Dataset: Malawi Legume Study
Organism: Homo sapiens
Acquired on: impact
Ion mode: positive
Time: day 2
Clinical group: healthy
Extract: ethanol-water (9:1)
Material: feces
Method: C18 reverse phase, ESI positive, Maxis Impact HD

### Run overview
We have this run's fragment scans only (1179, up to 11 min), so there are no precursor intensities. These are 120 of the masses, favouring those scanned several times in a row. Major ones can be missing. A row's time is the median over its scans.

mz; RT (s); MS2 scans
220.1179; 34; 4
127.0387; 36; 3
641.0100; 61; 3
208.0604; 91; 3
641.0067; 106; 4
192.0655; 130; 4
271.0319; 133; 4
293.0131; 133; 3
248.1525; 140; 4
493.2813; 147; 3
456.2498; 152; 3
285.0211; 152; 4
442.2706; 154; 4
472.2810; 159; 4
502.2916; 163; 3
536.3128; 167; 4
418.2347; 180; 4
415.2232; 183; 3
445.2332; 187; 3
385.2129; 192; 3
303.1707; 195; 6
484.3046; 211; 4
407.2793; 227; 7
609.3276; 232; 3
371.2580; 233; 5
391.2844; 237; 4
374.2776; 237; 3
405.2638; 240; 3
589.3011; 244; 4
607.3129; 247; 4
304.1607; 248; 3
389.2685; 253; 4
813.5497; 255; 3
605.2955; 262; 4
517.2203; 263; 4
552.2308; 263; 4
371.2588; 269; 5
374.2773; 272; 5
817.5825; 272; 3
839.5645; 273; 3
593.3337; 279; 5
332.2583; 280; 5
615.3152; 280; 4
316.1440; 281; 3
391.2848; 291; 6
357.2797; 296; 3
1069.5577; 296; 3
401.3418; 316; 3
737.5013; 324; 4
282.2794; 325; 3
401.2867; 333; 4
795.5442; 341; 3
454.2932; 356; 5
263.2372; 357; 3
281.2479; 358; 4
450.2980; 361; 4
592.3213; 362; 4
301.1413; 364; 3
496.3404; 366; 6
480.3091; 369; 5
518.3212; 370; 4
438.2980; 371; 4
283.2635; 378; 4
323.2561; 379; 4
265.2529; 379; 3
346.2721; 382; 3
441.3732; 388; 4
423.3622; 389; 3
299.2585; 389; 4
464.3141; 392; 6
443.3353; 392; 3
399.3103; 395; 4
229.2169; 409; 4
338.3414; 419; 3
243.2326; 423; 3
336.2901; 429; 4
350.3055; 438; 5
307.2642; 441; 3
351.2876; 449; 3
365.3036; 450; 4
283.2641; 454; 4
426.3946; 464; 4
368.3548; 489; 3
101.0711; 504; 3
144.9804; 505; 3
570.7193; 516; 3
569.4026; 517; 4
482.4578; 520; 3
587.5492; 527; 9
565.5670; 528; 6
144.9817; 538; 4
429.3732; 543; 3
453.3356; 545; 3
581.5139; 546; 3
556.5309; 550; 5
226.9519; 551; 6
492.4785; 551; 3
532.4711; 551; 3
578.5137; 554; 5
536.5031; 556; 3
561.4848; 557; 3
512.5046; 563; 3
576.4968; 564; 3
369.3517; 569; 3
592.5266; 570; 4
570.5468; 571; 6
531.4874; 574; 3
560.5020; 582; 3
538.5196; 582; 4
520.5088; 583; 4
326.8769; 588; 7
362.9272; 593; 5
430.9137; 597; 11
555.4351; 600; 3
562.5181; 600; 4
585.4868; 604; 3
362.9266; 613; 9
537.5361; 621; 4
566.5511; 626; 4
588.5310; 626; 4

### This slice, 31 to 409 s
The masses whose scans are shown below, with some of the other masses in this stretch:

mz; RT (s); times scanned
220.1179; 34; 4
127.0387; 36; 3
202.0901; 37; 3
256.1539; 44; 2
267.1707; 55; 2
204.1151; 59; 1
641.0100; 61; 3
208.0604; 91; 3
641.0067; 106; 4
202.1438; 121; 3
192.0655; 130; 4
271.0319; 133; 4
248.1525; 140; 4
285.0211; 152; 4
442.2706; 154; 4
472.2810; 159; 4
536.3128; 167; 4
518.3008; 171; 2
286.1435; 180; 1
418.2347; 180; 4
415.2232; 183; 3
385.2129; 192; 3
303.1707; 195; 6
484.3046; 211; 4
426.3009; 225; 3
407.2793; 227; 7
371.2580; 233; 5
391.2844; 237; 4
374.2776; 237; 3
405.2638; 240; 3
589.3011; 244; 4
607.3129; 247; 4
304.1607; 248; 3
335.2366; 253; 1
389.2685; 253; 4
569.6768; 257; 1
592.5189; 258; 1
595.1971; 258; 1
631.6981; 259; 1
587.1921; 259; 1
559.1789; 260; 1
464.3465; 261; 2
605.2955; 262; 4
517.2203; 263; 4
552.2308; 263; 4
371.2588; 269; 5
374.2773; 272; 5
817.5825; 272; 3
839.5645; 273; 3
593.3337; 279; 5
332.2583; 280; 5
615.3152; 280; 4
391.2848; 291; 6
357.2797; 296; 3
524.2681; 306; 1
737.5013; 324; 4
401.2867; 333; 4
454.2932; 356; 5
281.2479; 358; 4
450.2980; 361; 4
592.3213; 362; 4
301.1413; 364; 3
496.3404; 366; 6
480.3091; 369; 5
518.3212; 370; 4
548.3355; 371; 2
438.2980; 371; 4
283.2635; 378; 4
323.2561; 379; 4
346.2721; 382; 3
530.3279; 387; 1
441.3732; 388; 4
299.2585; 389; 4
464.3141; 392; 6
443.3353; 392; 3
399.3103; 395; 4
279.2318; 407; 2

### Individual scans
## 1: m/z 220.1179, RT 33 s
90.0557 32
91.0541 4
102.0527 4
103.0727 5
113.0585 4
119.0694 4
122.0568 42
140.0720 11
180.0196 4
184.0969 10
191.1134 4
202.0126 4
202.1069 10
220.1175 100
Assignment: Likely pantothenic acid, CC(C)(CO)C(O)C(=O)NCCC(=O)O (C9H17NO5, [M+H]+).
Peak formulas, by exact mass: m/z 220.1175 C9H18NO5+ (precursor); m/z 202.1069 C9H16NO4+ (H2O lost); m/z 184.0969 C9H14NO3+ (2 H2O lost); m/z 119.0694 C5H11O3+; m/z 113.0585 C6H9O2+; m/z 91.0541 C7H7+; m/z 90.0557 C3H8NO2+
Ranked candidates for C9H17NO5 [M+H]+: pantothenic acid, CC(C)(CO)C(O)C(=O)NCCC(=O)O 85%; none of these 15%

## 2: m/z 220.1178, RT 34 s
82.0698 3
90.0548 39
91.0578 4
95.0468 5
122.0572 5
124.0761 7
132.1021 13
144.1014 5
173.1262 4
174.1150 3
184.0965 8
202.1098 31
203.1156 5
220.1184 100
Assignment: Likely formula C9H17NO5 ([M+H]+, ion C9H18NO5+).
Peak formulas, by exact mass: m/z 220.1184 C9H18NO5+ (precursor); m/z 184.0965 C9H14NO3+ (2 H2O lost); m/z 144.1014 C7H14NO2+ (C2H4O3 lost); m/z 132.1021 C6H14NO2+ (C3H4O3 lost); m/z 124.0761 C7H10NO+; m/z 90.0548 C3H8NO2+
Ranked candidates for C9H17NO5 [M+H]+: pantothenic acid, CC(C)(CO)C(O)C(=O)NCCC(=O)O 43%; none of these 57%

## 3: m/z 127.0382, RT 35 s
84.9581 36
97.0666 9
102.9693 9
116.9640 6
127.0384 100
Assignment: Best ion formula, uncertain: C6H7O3+. This scan alone may not settle the call.

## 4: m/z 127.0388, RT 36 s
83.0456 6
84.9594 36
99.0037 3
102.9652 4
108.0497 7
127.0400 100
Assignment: Best ion formula, uncertain: C6H7O3+.

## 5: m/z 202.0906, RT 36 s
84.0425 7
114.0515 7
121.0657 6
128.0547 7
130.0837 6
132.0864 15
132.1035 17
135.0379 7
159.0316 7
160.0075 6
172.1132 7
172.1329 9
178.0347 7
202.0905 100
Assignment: Not annotated.

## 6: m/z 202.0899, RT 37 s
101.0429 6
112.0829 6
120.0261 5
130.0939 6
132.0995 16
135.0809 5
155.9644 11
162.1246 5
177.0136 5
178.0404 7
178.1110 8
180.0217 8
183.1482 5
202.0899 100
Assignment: Unassigned.

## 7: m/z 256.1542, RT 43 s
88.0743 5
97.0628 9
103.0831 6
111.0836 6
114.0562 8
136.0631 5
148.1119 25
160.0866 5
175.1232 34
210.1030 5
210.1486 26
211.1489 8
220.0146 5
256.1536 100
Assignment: Best ion formula, uncertain: C13H22NO4+. Another ion of the same compound would help confirm this.

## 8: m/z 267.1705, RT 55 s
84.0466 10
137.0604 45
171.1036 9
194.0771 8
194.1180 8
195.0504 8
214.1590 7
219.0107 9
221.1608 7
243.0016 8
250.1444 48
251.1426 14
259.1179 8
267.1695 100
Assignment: Likely formula C14H22N2O3 ([M+H]+, ion C14H23N2O3+).

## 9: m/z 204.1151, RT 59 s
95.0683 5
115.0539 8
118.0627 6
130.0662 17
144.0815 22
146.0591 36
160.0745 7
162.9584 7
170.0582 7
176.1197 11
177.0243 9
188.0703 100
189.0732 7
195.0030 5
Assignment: Mass differences fit CO to 176.1197. Low-mass fragments fit 144.0815 C10H10N+.

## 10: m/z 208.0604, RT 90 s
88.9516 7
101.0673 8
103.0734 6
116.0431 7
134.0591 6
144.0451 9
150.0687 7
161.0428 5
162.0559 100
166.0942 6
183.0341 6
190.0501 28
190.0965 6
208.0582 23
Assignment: Likely formula C10H9NO4 ([M+H]+, ion C10H10NO4+). This scan alone may not settle the call.
Peak formulas, by exact mass: m/z 208.0582 C10H10NO4+ (precursor); m/z 190.0501 C10H8NO3+ (H2O lost); m/z 162.0559 C9H8NO2+ (CH2O2 lost); m/z 144.0451 C9H6NO+ (CH2O2 + H2O lost); m/z 134.0591 C8H8NO+ (C2H2O3 lost)

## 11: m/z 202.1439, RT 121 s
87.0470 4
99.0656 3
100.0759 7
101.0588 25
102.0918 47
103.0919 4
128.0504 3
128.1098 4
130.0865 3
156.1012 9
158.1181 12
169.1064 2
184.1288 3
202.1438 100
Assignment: Likely formula C10H19NO3 ([M+H]+, ion C10H20NO3+).
Peak formulas, by exact mass: m/z 202.1438 C10H20NO3+ (precursor); m/z 158.1181 C8H16NO2+ (C2H4O lost); m/z 156.1012 C8H14NO2+ (C2H6O lost); m/z 130.0865 C6H12NO2+ (C4H8O lost); m/z 102.0918 C5H12NO+; m/z 101.0588 C5H9O2+; m/z 100.0759 C5H10NO+

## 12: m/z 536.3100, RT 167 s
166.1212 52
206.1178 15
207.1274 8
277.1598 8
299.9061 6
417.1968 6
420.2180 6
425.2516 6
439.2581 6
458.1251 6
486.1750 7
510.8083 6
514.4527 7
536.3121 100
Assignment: Unassigned.

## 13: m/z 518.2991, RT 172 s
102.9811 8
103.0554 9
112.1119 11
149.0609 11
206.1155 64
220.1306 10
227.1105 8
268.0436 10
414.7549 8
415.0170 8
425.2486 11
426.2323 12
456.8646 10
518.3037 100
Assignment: Low-mass fragments fit 112.1119 C7H14N+.

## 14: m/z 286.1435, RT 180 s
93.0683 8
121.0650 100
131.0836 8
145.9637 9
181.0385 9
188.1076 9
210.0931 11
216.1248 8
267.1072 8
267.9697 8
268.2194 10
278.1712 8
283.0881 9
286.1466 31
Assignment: The ion is C17H20NO3+.
Peak formulas, by exact mass: m/z 286.1466 C17H20NO3+ (precursor); m/z 188.1076 C12H14NO+ (C5H6O2 lost); m/z 121.0650 C8H9O+

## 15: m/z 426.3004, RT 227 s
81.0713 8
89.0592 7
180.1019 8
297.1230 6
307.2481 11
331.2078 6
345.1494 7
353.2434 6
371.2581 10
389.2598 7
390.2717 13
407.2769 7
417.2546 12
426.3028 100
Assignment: Best ion formula, uncertain: C27H40NO3+.

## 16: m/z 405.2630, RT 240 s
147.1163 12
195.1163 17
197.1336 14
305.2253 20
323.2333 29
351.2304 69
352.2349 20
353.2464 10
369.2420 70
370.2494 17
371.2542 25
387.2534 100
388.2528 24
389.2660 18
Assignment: Tentative: 3a-7,12-diketo-cholanic-acid (C24H36O5, [M+H]+), CC(CCC(=O)O)C1CCC2C3C(=O)CC4CC(O)CCC4(C)C3CC(=O)C12C, or a close isomer.
Peak formulas, by exact mass: m/z 387.2534 C24H35O4+ (H2O lost); m/z 370.2494 C24H34O3+•; m/z 369.2420 C24H33O3+ (2 H2O lost); m/z 351.2304 C24H31O2+ (3 H2O lost); m/z 305.2253 C23H29+; m/z 197.1336 C15H17+; m/z 195.1163 C15H15+

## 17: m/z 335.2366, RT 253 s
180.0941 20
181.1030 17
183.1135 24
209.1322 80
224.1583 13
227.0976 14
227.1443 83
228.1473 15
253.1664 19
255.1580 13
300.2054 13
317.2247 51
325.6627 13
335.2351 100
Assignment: Mass differences fit H2O to 317.2247. Candidate ion formulas, none certain: C24H31O+ 0.92. Assuming C24H31O+: assigned product ions: 317.2247 C24H29+, 227.1443 C16H19O+, 209.1322 C16H17+.

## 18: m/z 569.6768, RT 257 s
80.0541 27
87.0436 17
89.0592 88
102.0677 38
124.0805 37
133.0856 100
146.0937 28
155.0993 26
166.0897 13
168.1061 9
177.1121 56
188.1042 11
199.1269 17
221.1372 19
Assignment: Low-mass fragments fit 89.0592 C4H9O2+, 87.0436 C4H7O2+. Commonly read as 89.0592 (polyethylene glycol unit), though other structures fit.

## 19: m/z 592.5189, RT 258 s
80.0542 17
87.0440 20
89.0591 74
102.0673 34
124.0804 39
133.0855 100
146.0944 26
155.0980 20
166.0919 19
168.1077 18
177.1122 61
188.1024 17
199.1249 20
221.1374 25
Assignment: Low-mass fragments fit 89.0591 C4H9O2+, 87.0440 C4H7O2+. Commonly read as 89.0591 (polyethylene glycol unit), though other structures fit.

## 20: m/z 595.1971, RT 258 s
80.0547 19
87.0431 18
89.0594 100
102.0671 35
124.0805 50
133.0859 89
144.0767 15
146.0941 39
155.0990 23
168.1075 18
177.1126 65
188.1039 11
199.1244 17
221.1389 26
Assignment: Low-mass fragments fit 89.0594 C4H9O2+, 87.0431 C4H7O2+. Commonly read as 89.0594 (polyethylene glycol unit), though other structures fit.

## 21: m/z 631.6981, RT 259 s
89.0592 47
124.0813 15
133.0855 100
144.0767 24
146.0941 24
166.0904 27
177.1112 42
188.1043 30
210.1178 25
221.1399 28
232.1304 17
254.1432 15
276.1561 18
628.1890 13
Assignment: Low-mass fragments fit 89.0592 C4H9O2+. Commonly read as 89.0592 (polyethylene glycol unit), though other structures fit.

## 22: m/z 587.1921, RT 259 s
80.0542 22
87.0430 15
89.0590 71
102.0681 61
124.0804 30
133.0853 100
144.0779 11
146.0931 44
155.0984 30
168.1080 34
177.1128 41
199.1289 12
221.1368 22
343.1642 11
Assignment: Low-mass fragments fit 89.0590 C4H9O2+, 87.0430 C4H7O2+. Commonly read as 89.0590 (polyethylene glycol unit), though other structures fit.

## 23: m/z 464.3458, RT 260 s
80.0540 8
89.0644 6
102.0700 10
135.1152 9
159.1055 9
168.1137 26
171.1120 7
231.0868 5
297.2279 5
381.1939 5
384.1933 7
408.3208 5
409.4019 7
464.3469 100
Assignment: No confident match or formula.

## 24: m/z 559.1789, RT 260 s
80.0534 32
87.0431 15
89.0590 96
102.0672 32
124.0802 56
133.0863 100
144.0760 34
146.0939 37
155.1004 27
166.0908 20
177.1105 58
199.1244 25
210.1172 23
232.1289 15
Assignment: Low-mass fragments fit 144.0760 C5H10N3O2+, 133.0863 C6H13O3+, 89.0590 C4H9O2+, 87.0431 C4H7O2+. Commonly read as 133.0863 (polyethylene glycol unit), 89.0590 (polyethylene glycol unit), though other structures fit.

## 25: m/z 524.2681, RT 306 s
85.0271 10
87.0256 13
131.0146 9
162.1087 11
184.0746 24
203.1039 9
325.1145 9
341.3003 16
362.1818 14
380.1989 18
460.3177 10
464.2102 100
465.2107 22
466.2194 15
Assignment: Not annotated.

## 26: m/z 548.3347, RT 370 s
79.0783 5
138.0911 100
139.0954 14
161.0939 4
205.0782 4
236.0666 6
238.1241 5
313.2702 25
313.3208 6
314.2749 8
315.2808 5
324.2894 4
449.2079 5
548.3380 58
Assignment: Best ion formula, uncertain: C29H51KNO6+. Another ion of the same compound would help confirm this.
Peak formulas, by exact mass: m/z 548.3380 C29H51KNO6+ (precursor); m/z 324.2894 C20H38NO2+; m/z 236.0666 C10H15KNO3+; m/z 138.0911 C8H12NO+

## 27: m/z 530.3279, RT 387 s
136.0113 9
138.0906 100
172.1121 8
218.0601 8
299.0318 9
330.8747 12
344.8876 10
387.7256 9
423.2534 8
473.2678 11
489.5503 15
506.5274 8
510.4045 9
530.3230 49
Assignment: Low-mass fragments fit 172.1121 C12H14N+.

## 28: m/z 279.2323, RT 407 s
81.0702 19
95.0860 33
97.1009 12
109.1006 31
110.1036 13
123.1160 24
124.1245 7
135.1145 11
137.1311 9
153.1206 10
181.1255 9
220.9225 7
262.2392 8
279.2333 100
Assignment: The ion is C18H31O2+.
Peak formulas, by exact mass: m/z 279.2333 C18H31O2+ (precursor); m/z 137.1311 C10H17+; m/z 123.1160 C9H15+; m/z 109.1006 C8H13+; m/z 97.1009 C7H13+; m/z 95.0860 C7H11+; m/z 81.0702 C6H9+

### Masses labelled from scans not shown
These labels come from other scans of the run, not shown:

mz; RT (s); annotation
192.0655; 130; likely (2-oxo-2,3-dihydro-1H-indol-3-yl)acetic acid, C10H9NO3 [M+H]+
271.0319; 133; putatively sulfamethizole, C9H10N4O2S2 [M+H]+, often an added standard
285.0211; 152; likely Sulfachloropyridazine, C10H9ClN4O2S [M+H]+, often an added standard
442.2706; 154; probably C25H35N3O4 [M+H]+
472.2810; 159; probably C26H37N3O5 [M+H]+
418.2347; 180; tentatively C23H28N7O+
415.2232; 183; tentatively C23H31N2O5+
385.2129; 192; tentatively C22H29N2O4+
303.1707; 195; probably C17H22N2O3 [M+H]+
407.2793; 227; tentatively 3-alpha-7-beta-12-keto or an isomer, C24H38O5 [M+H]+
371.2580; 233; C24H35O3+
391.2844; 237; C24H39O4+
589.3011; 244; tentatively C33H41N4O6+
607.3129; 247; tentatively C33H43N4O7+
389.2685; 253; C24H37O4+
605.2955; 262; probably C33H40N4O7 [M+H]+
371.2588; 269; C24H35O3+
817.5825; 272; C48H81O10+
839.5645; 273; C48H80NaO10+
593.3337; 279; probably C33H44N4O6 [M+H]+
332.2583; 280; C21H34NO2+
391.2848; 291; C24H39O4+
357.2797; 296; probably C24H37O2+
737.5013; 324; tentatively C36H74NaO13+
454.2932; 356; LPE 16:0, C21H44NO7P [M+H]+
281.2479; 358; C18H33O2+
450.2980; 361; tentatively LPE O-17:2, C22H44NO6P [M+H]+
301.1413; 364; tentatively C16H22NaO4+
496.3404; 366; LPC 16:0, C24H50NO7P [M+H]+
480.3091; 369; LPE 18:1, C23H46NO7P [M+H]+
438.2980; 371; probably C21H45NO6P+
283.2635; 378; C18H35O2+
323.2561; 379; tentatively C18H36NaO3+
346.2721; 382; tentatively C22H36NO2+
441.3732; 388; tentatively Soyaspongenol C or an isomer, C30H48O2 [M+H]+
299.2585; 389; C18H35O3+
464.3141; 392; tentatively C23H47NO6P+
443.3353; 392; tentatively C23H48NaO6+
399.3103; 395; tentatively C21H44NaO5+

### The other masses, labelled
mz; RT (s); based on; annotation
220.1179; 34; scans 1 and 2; likely pantothenic acid, C9H17NO5 [M+H]+
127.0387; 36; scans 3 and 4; tentatively C6H7O3+
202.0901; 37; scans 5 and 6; no label
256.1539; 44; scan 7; tentatively C13H22NO4+
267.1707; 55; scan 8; probably C14H22N2O3 [M+H]+
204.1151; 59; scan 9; no label
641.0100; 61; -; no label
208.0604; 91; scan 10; probably C10H9NO4 [M+H]+
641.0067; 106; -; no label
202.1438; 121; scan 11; probably C10H19NO3 [M+H]+
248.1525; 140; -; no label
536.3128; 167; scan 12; no label
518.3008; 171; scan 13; no label
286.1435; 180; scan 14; C17H20NO3+
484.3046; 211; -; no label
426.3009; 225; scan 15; tentatively C27H40NO3+
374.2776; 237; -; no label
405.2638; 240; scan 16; tentatively 3a-7,12-diketo-cholanic-acid or an isomer, C24H36O5 [M+H]+
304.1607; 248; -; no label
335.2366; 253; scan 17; no label
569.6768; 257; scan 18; no label
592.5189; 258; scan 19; no label
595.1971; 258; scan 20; no label
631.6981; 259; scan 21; no label
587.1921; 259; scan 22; no label
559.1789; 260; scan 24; no label
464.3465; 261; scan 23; no label
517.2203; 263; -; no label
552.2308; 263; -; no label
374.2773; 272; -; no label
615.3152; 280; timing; probably [M+Na]+ of the molecule that gives 593.3337 (C33H44N4O6)
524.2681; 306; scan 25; no label
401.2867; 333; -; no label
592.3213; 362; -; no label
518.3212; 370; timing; probably [M+Na]+ of the molecule that gives 496.3404 (LPC 16:0)
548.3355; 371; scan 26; tentatively C29H51KNO6+
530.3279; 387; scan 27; no label
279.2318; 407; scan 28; C18H31O2+

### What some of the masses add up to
- At 279 s, 2 masses probably come from one molecule, C33H44N4O6: 593.3337 [M+H]+ and 615.3152 [M+Na]+.
- At 366 s, 2 masses probably come from one molecule, LPC 16:0 (C24H50NO7P): 496.3404 [M+H]+ and 518.3212 [M+Na]+.